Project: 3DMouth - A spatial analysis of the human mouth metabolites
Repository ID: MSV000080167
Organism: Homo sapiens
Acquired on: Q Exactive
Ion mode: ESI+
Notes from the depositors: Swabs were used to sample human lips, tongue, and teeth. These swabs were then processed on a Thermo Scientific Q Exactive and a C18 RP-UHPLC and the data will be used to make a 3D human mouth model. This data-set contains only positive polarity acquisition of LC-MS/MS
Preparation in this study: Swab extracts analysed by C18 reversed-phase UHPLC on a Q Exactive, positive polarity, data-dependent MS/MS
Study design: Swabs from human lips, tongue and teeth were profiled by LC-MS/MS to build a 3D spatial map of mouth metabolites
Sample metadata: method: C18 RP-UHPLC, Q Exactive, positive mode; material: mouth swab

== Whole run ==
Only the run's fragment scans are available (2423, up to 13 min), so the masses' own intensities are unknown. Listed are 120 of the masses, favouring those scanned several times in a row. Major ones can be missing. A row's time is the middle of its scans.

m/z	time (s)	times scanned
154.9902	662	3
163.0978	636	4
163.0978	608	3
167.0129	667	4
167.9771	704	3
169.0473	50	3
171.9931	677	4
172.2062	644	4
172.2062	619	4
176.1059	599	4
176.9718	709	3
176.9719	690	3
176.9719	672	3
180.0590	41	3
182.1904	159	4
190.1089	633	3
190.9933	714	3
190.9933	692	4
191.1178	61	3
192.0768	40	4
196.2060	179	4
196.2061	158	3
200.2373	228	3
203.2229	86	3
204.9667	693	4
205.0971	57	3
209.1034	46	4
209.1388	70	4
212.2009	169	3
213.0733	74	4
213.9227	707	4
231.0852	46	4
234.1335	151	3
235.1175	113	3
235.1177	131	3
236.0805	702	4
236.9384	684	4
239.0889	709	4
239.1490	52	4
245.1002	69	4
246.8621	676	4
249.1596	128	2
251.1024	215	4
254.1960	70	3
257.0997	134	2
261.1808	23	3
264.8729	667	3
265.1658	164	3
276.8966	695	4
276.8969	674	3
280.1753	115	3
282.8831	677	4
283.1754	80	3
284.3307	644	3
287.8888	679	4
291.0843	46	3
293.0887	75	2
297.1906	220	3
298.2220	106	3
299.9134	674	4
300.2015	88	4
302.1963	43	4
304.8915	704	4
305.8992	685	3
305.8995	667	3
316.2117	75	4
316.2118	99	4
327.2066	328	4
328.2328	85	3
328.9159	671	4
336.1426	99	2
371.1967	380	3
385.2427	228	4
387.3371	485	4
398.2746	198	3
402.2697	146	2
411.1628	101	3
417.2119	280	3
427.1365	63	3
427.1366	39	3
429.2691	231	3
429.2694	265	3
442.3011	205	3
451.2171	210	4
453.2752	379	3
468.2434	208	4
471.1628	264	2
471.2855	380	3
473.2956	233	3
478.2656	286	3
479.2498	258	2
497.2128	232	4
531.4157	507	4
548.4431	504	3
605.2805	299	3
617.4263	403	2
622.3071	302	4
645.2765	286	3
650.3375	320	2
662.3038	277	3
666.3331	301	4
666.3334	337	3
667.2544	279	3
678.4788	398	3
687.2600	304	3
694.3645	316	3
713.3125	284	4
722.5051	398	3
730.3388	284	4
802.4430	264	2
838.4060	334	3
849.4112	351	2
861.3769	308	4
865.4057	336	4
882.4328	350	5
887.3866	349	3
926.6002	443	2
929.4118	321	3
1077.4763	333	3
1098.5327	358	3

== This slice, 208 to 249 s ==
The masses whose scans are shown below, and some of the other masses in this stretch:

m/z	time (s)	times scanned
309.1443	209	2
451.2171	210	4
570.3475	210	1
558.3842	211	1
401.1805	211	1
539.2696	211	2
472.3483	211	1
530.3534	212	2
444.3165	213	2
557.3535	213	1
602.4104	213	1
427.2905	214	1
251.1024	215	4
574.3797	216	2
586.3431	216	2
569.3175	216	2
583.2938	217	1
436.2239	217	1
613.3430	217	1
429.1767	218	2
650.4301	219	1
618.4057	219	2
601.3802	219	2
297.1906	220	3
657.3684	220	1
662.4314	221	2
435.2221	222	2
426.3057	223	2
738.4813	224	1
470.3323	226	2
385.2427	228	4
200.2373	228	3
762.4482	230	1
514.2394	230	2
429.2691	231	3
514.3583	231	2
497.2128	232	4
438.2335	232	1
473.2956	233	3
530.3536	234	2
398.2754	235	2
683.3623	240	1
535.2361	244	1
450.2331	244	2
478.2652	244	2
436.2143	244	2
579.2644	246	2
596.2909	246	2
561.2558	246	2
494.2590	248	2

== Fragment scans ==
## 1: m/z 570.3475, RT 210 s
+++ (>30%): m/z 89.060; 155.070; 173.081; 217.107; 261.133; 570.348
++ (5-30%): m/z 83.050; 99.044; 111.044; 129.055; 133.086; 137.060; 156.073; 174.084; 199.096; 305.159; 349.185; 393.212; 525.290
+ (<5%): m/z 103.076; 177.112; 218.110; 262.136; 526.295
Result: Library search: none. Tentative formulas, best first: C26H52NO12+, score 0.55; C30H52NO7S+, score 0.13. If C26H52NO12+: assigned product ions: 525.290 C24H45O12+, 393.212 C18H33O9+, 349.185 C16H29O8+, 305.159 C14H25O7+, 261.133 C12H21O6+, 199.096 C10H15O4+, 177.112 C8H17O4+, 137.060 C8H9O2+, 129.055 C6H9O3+, 111.044 C6H7O2+, 103.076 C5H11O2+, 99.044 C5H7O2+, 89.060 C4H9O2+, 83.050 C5H7O+. Neutral losses: C2H7N to 525.290.

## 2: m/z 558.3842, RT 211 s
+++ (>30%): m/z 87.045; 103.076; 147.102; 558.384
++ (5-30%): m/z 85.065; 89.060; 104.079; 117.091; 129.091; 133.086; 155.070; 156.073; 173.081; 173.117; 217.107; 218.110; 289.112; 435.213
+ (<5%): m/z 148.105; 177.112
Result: C26H56NO11+; most likely C26H52O11 as [M+NH4]+. No structure assigned. This scan alone may not settle the call. (p = 0.80).
Peaks:
85.065 C5H9O+
87.045 C4H7O2+
89.060 C4H9O2+
103.076 C5H11O2+
117.091 C6H13O2+
129.091 C7H13O2+
147.102 C7H15O3+
173.117 C9H17O3+
177.112 C8H17O4+
289.112 C9H21O10+
558.384 C26H56NO11+ (precursor)
Ranked candidates:
COCCOCCOCCOCCOCCOCCOCCOCCOCCCCC(=O)OC(C)(C)C as [M+NH4]+ (in silico), p=0.06
CCCNCCOCCOCCOCCOCCOCCOCCOCCOCCOCCOCCOC as [M+H]+, p=0.05
not listed, p=0.89

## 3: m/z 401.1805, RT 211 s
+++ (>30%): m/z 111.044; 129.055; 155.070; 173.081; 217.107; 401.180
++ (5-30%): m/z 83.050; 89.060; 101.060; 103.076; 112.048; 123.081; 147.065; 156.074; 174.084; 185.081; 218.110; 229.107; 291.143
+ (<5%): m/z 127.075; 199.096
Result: Probably not a sample metabolite as such: magnesium adduct ion, MgC13H33N2O8S+. (p = 0.63)

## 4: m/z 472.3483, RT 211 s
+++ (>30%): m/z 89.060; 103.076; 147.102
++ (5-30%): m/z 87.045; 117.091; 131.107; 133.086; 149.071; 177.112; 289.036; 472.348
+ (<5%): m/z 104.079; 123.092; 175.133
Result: C22H50NO9+; most likely C22H46O9 as [M+NH4]+. No structure assigned. (p = 0.88).
Peaks:
87.045 C4H7O2+
89.060 C4H9O2+
103.076 C5H11O2+
117.091 C6H13O2+
131.107 C7H15O2+
147.102 C7H15O3+
175.133 C9H19O3+
177.112 C8H17O4+
472.348 C22H50NO9+ (precursor)
Ranked candidates for C22H46O9 [M+NH4]+:
CC(C)OCCOCCOCCOCCOCCOCCOCCOCCOC(C)C, p=0.09
CCC(C)COCCOCCOCCOCCOCCOCCOCCOCCOC, p=0.09
CCCCCOCCOCCOCCOCCOCCOCCOCCOCCOC, p=0.07
not listed, p=0.75

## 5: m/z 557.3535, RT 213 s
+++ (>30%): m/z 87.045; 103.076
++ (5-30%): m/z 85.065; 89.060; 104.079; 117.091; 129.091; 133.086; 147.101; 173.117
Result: Tentatively C=CCOCCOCCOCCOCCOCCOCCOCCOCCOCCOCCOCCOC (C26H52O12, [M+H]+). (p = 0.61). Likely class: Organooxygen compounds.
Peaks:
85.065 C5H9O+
87.045 C4H7O2+
89.060 C4H9O2+
103.076 C5H11O2+
117.091 C6H13O2+
129.091 C7H13O2+
147.101 C7H15O3+
173.117 C9H17O3+
Ranked candidates for C26H52O12 [M+H]+:
C=CCOCCOCCOCCOCCOCCOCCOCCOCCOCCOCCOCCOC, p=0.61
COCCOCCOCCOCCOCCOCCOCCOCCOCCOCCOC1CCCCO1, p=0.06
C=COCCCOCCOCCOCCOCCOCCOCCOCCOCCOCCOCCOC, p=0.03
not listed, p=0.30

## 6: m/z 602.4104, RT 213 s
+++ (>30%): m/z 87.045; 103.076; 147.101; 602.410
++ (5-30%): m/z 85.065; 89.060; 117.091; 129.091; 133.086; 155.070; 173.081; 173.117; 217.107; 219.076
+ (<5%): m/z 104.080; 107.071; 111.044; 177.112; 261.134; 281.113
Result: Best ion formula, uncertain: C28H60NO12+. (p = 0.60).
Peaks:
85.065 C5H9O+
87.045 C4H7O2+
89.060 C4H9O2+
103.076 C5H11O2+
107.071 C4H11O3+
111.044 C6H7O2+
117.091 C6H13O2+
129.091 C7H13O2+
147.101 C7H15O3+
173.117 C9H17O3+
177.112 C8H17O4+
261.134 C12H21O6+
602.410 C28H60NO12+ (precursor)
Ranked candidates for C28H56O12 [M+NH4]+:
C=CCOCCOCCOCCOCCOCCOCCOCCOCCOCCOCCOCCOC(C)C, p=0.11
not listed, p=0.89

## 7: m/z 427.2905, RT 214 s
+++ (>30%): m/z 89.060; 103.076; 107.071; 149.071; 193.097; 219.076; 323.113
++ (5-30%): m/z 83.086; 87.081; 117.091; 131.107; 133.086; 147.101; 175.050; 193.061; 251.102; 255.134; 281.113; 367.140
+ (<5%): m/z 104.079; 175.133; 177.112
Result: Best ion formula, uncertain: C20H43O9+. Much of the strong signal is not assigned to this ion.

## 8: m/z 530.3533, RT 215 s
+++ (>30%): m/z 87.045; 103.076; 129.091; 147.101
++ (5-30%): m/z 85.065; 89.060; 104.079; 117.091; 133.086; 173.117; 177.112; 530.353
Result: Tentatively C=CCOCCOCCOCCOCCOCCOCCOCCOCCOCCOCCOC (C24H48O11, [M+NH4]+). (p = 0.53). Likely class: Organooxygen compounds.
Peaks:
85.065 C5H9O+
87.045 C4H7O2+
89.060 C4H9O2+
103.076 C5H11O2+
117.091 C6H13O2+
129.091 C7H13O2+
147.101 C7H15O3+
173.117 C9H17O3+
177.112 C8H17O4+
530.353 C24H52NO11+ (precursor)
Ranked candidates for C24H48O11 [M+NH4]+:
C=CCOCCOCCOCCOCCOCCOCCOCCOCCOCCOCCOC, p=0.53
C=COCCCOCCOCCOCCOCCOCCOCCOCCOCCOCCOC, p=0.03
not listed, p=0.44

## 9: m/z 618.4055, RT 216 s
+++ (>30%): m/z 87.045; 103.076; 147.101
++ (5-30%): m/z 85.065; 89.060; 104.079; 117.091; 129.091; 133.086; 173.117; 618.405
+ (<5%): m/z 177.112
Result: Tentatively C=CCOCCOCCOCCOCCOCCOCCOCCOCCOCCOCCOCCOCCOC (C28H56O13, [M+NH4]+). (p = 0.58). Likely class: Organooxygen compounds.
Peaks:
85.065 C5H9O+
87.045 C4H7O2+
89.060 C4H9O2+
103.076 C5H11O2+
117.091 C6H13O2+
129.091 C7H13O2+
147.101 C7H15O3+
173.117 C9H17O3+
177.112 C8H17O4+
618.405 C28H60NO13+ (precursor)
Ranked candidates for C28H56O13 [M+NH4]+:
C=CCOCCOCCOCCOCCOCCOCCOCCOCCOCCOCCOCCOCCOC, p=0.58
COCCOCCOCCOCCOCCOCCOCCOCCOCCOCCOCCOC1CCCCO1, p=0.05
C=COCCCOCCOCCOCCOCCOCCOCCOCCOCCOCCOCCOCCOC, p=0.03
not listed, p=0.34

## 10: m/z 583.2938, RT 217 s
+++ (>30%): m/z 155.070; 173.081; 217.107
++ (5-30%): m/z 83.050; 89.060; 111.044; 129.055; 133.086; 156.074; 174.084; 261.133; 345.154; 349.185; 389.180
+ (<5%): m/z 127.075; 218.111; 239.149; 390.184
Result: Best ion formula, uncertain: C26H47O14+. (p = 0.60).
Peaks:
83.050 C5H7O+
89.060 C4H9O2+
111.044 C6H7O2+
127.075 C7H11O2+
129.055 C6H9O3+
239.149 C10H23O6+
261.133 C12H21O6+
345.154 C16H25O8+
349.185 C16H29O8+
389.180 C18H29O9+ (loss of C8H18O5)
Ranked candidates for C26H46O14 [M+H]+:
O=C(O)CCCCC(=O)OCCOCCOCCOCCOCCOCCOCCOC(=O)CCCCC(=O)O, p=0.38
not listed, p=0.62

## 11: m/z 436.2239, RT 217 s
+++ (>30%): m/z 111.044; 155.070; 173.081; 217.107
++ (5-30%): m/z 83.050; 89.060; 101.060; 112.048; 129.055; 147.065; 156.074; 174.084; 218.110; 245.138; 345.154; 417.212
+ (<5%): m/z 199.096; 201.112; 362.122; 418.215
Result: C20H35O10+; most likely C20H34O10 as [M+H]+. No structure assigned. What was isolated is the M+1 isotope of that ion. (p = 0.75)

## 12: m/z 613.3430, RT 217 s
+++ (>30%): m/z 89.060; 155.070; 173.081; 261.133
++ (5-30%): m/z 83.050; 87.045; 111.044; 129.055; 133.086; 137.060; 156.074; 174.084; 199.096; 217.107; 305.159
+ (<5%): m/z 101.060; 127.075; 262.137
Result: Best ion formula, uncertain: C28H53O14+. (p = 0.90).
Peaks:
83.050 C5H7O+
87.045 C4H7O2+
89.060 C4H9O2+
101.060 C5H9O2+
111.044 C6H7O2+
127.075 C7H11O2+
129.055 C6H9O3+
137.060 C8H9O2+
199.096 C10H15O4+
261.133 C12H21O6+
305.159 C14H25O7+

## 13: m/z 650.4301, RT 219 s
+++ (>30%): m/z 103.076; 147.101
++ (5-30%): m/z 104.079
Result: C29H64NO14+; most likely C29H60O14 as [M+NH4]+. No structure assigned. (p = 0.84). Likely class: Organooxygen compounds.
Peaks:
103.076 C5H11O2+
147.101 C7H15O3+
Ranked candidates for C29H60O14 [M+NH4]+:
CCOCCOCCOCCOCCOCCOCCOCCOCCOCCOCCOCCOCCOCCOC, p=0.23
not listed, p=0.77

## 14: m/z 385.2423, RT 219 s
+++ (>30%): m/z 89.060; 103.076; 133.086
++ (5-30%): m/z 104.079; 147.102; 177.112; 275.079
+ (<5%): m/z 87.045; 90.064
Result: Tentatively COCCOCCOCCOCCOCCOCCOCCOCCO (C17H36O9, [M+H]+). (p = 0.53). Likely class: Organooxygen compounds.
Peaks:
87.045 C4H7O2+
89.060 C4H9O2+
103.076 C5H11O2+
147.102 C7H15O3+
177.112 C8H17O4+
Ranked candidates for C17H36O9 [M+H]+:
COCCOCCOCCOCCOCCOCCOCCOCCO, p=0.53
not listed, p=0.47

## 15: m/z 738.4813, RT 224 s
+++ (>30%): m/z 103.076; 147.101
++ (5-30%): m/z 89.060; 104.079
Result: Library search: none. Tentative formulas, best first: C40H68NO11+, score 0.12. Small ions: 89.060 C4H9O2+.

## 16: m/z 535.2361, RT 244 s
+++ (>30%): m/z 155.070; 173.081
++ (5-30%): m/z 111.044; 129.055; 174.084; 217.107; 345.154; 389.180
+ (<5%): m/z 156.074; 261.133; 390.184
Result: C24H39O13+; most likely C24H38O13 as [M+H]+. No structure assigned. (p = 0.90). Likely class: Carboxylic acids and derivatives.
Peaks:
111.044 C6H7O2+
129.055 C6H9O3+
261.133 C12H21O6+
345.154 C16H25O8+ (loss of C8H14O5)
389.180 C18H29O9+ (loss of C6H10O4)
Ranked candidates for C24H38O13 [M+H]+:
O=C(O)CCCCC(=O)OCCOCCOC(=O)CCCCC(=O)OCCOC(=O)CCCCC(=O)O (in silico), p=0.10
not listed, p=0.90

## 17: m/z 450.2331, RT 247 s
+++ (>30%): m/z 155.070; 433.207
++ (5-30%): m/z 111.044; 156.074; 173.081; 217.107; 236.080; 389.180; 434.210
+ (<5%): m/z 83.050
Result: [M+NH4]+ of C20H32O10, probably 1,4,7,14,17,20-hexaoxacyclohexacosane-8,13,21,26-tetrone, O=C1CCCCC(=O)OCCOCCOC(=O)CCCCC(=O)OCCOCCO1. (p = 0.74). Likely class: Carboxylic acids and derivatives.
Peaks:
83.050 C5H7O+
111.044 C6H7O2+
389.180 C18H29O9+ (loss of C2H7NO)
433.207 C20H33O10+ (loss of NH3)
Ranked candidates for C20H32O10 [M+NH4]+:
1,4,7,14,17,20-hexaoxacyclohexacosane-8,13,21,26-tetrone, O=C1CCCCC(=O)OCCOCCOC(=O)CCCCC(=O)OCCOCCO1, p=0.74
not listed, p=0.26

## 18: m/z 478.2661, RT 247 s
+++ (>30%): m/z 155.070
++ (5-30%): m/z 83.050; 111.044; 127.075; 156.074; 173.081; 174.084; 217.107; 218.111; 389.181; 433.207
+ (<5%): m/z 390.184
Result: C22H40NO10+; most likely C22H36O10 as [M+NH4]+. No structure assigned. This scan alone may not settle the call. (p = 0.78).
Peaks:
83.050 C5H7O+
111.044 C6H7O2+
127.075 C7H11O2+
389.181 C18H29O9+ (loss of C4H11NO)
433.207 C20H33O10+ (loss of C2H7N)

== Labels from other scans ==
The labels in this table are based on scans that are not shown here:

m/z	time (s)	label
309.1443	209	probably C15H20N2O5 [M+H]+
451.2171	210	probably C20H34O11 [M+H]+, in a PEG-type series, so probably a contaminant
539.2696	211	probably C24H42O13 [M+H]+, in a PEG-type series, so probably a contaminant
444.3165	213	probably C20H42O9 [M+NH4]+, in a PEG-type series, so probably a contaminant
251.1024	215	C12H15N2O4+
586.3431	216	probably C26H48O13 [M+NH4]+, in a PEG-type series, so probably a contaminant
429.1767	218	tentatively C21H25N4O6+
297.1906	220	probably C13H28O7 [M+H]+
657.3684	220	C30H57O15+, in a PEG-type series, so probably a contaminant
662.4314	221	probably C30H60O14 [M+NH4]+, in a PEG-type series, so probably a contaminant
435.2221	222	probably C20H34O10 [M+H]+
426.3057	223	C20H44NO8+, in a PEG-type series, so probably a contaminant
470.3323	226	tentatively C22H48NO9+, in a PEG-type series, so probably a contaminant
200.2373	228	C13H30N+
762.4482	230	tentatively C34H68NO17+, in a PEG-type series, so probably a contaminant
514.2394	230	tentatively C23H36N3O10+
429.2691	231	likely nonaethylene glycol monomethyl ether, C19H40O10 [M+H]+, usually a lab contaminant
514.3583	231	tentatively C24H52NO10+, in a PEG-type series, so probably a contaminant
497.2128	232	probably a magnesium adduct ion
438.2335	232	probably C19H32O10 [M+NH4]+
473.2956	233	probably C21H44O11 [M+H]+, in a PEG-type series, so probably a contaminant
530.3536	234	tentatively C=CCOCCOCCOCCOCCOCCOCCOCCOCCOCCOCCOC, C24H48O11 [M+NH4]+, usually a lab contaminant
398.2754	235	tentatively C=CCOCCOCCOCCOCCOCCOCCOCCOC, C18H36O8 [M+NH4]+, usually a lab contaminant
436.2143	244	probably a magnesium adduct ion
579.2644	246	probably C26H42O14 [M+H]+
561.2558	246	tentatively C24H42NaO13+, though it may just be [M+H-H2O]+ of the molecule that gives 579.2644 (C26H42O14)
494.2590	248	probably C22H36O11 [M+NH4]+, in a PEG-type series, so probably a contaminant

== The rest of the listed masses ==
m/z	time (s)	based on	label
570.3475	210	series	likely a PEG-type polymer or detergent, in a series 44.026 Da apart in neutral mass
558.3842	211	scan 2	probably C26H52O11 [M+NH4]+, in a PEG-type series, so probably a contaminant
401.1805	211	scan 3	probably a magnesium adduct ion
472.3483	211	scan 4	probably C22H46O9 [M+NH4]+
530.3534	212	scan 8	tentatively C=CCOCCOCCOCCOCCOCCOCCOCCOCCOCCOCCOC, C24H48O11 [M+NH4]+, usually a lab contaminant
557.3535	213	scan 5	tentatively C=CCOCCOCCOCCOCCOCCOCCOCCOCCOCCOCCOCCOC, C26H52O12 [M+H]+, usually a lab contaminant
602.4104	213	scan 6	tentatively C28H60NO12+, in a PEG-type series, so probably a contaminant
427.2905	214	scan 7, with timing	probably [M+H]+ of the molecule that gives 444.3165 (C20H42O9), in a PEG-type series, so probably a contaminant
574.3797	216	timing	probably [M+NH4]+ of the molecule that gives 557.3535 (tentatively C=CCOCCOCCOCCOCCOCCOCCOCCOCCOCCOCCOCCOC), usually a lab contaminant
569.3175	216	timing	probably [M+H]+ of the molecule that gives 586.3431 (C26H48O13), in a PEG-type series, so probably a contaminant
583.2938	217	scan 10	tentatively C26H47O14+, in a PEG-type series, so probably a contaminant
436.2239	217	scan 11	perhaps an isotope peak of C20H35O10+
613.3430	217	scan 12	tentatively C28H53O14+, in a PEG-type series, so probably a contaminant
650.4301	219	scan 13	probably C29H60O14 [M+NH4]+, in a PEG-type series, so probably a contaminant
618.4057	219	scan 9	tentatively C=CCOCCOCCOCCOCCOCCOCCOCCOCCOCCOCCOCCOCCOC, C28H56O13 [M+NH4]+, usually a lab contaminant
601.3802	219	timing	probably [M+H]+ of the molecule that gives 618.4057 (tentatively C=CCOCCOCCOCCOCCOCCOCCOCCOCCOCCOCCOCCOCCOC), usually a lab contaminant
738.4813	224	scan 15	unassigned
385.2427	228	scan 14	tentatively COCCOCCOCCOCCOCCOCCOCCOCCO, C17H36O9 [M+H]+, usually a lab contaminant
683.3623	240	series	likely a PEG-type polymer or detergent, in a series 44.026 Da apart in neutral mass
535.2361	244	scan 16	probably C24H38O13 [M+H]+
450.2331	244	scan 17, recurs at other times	likely 1,4,7,14,17,20-hexaoxacyclohexacosane-8,13,21,26-tetrone, C20H32O10 [M+NH4]+, usually a lab contaminant (perhaps background, or a peak's tail)
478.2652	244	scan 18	probably C22H36O10 [M+NH4]+
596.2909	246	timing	probably [M+NH4]+ of the molecule that gives 579.2644 (C26H42O14)

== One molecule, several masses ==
- At 213 s, 2 masses probably come from one molecule, C20H42O9, in a PEG-type series, so probably a contaminant: 444.3165 [M+NH4]+ and 427.2905 [M+H]+.
- At 213 s, 2 masses probably come from one molecule, tentatively C=CCOCCOCCOCCOCCOCCOCCOCCOCCOCCOCCOCCOC (C26H52O12), usually a lab contaminant: 557.3535 [M+H]+ and 574.3797 [M+NH4]+.
- At 216 s, 2 masses probably come from one molecule, C26H48O13, in a PEG-type series, so probably a contaminant: 586.3431 [M+NH4]+ and 569.3175 [M+H]+.
- At 219 s, 2 masses probably come from one molecule, tentatively C=CCOCCOCCOCCOCCOCCOCCOCCOCCOCCOCCOCCOCCOC (C28H56O13), usually a lab contaminant: 618.4057 [M+NH4]+ and 601.3802 [M+H]+.
- At 246 s, 2 masses probably come from one molecule, C26H42O14: 579.2644 [M+H]+ and 596.2909 [M+NH4]+.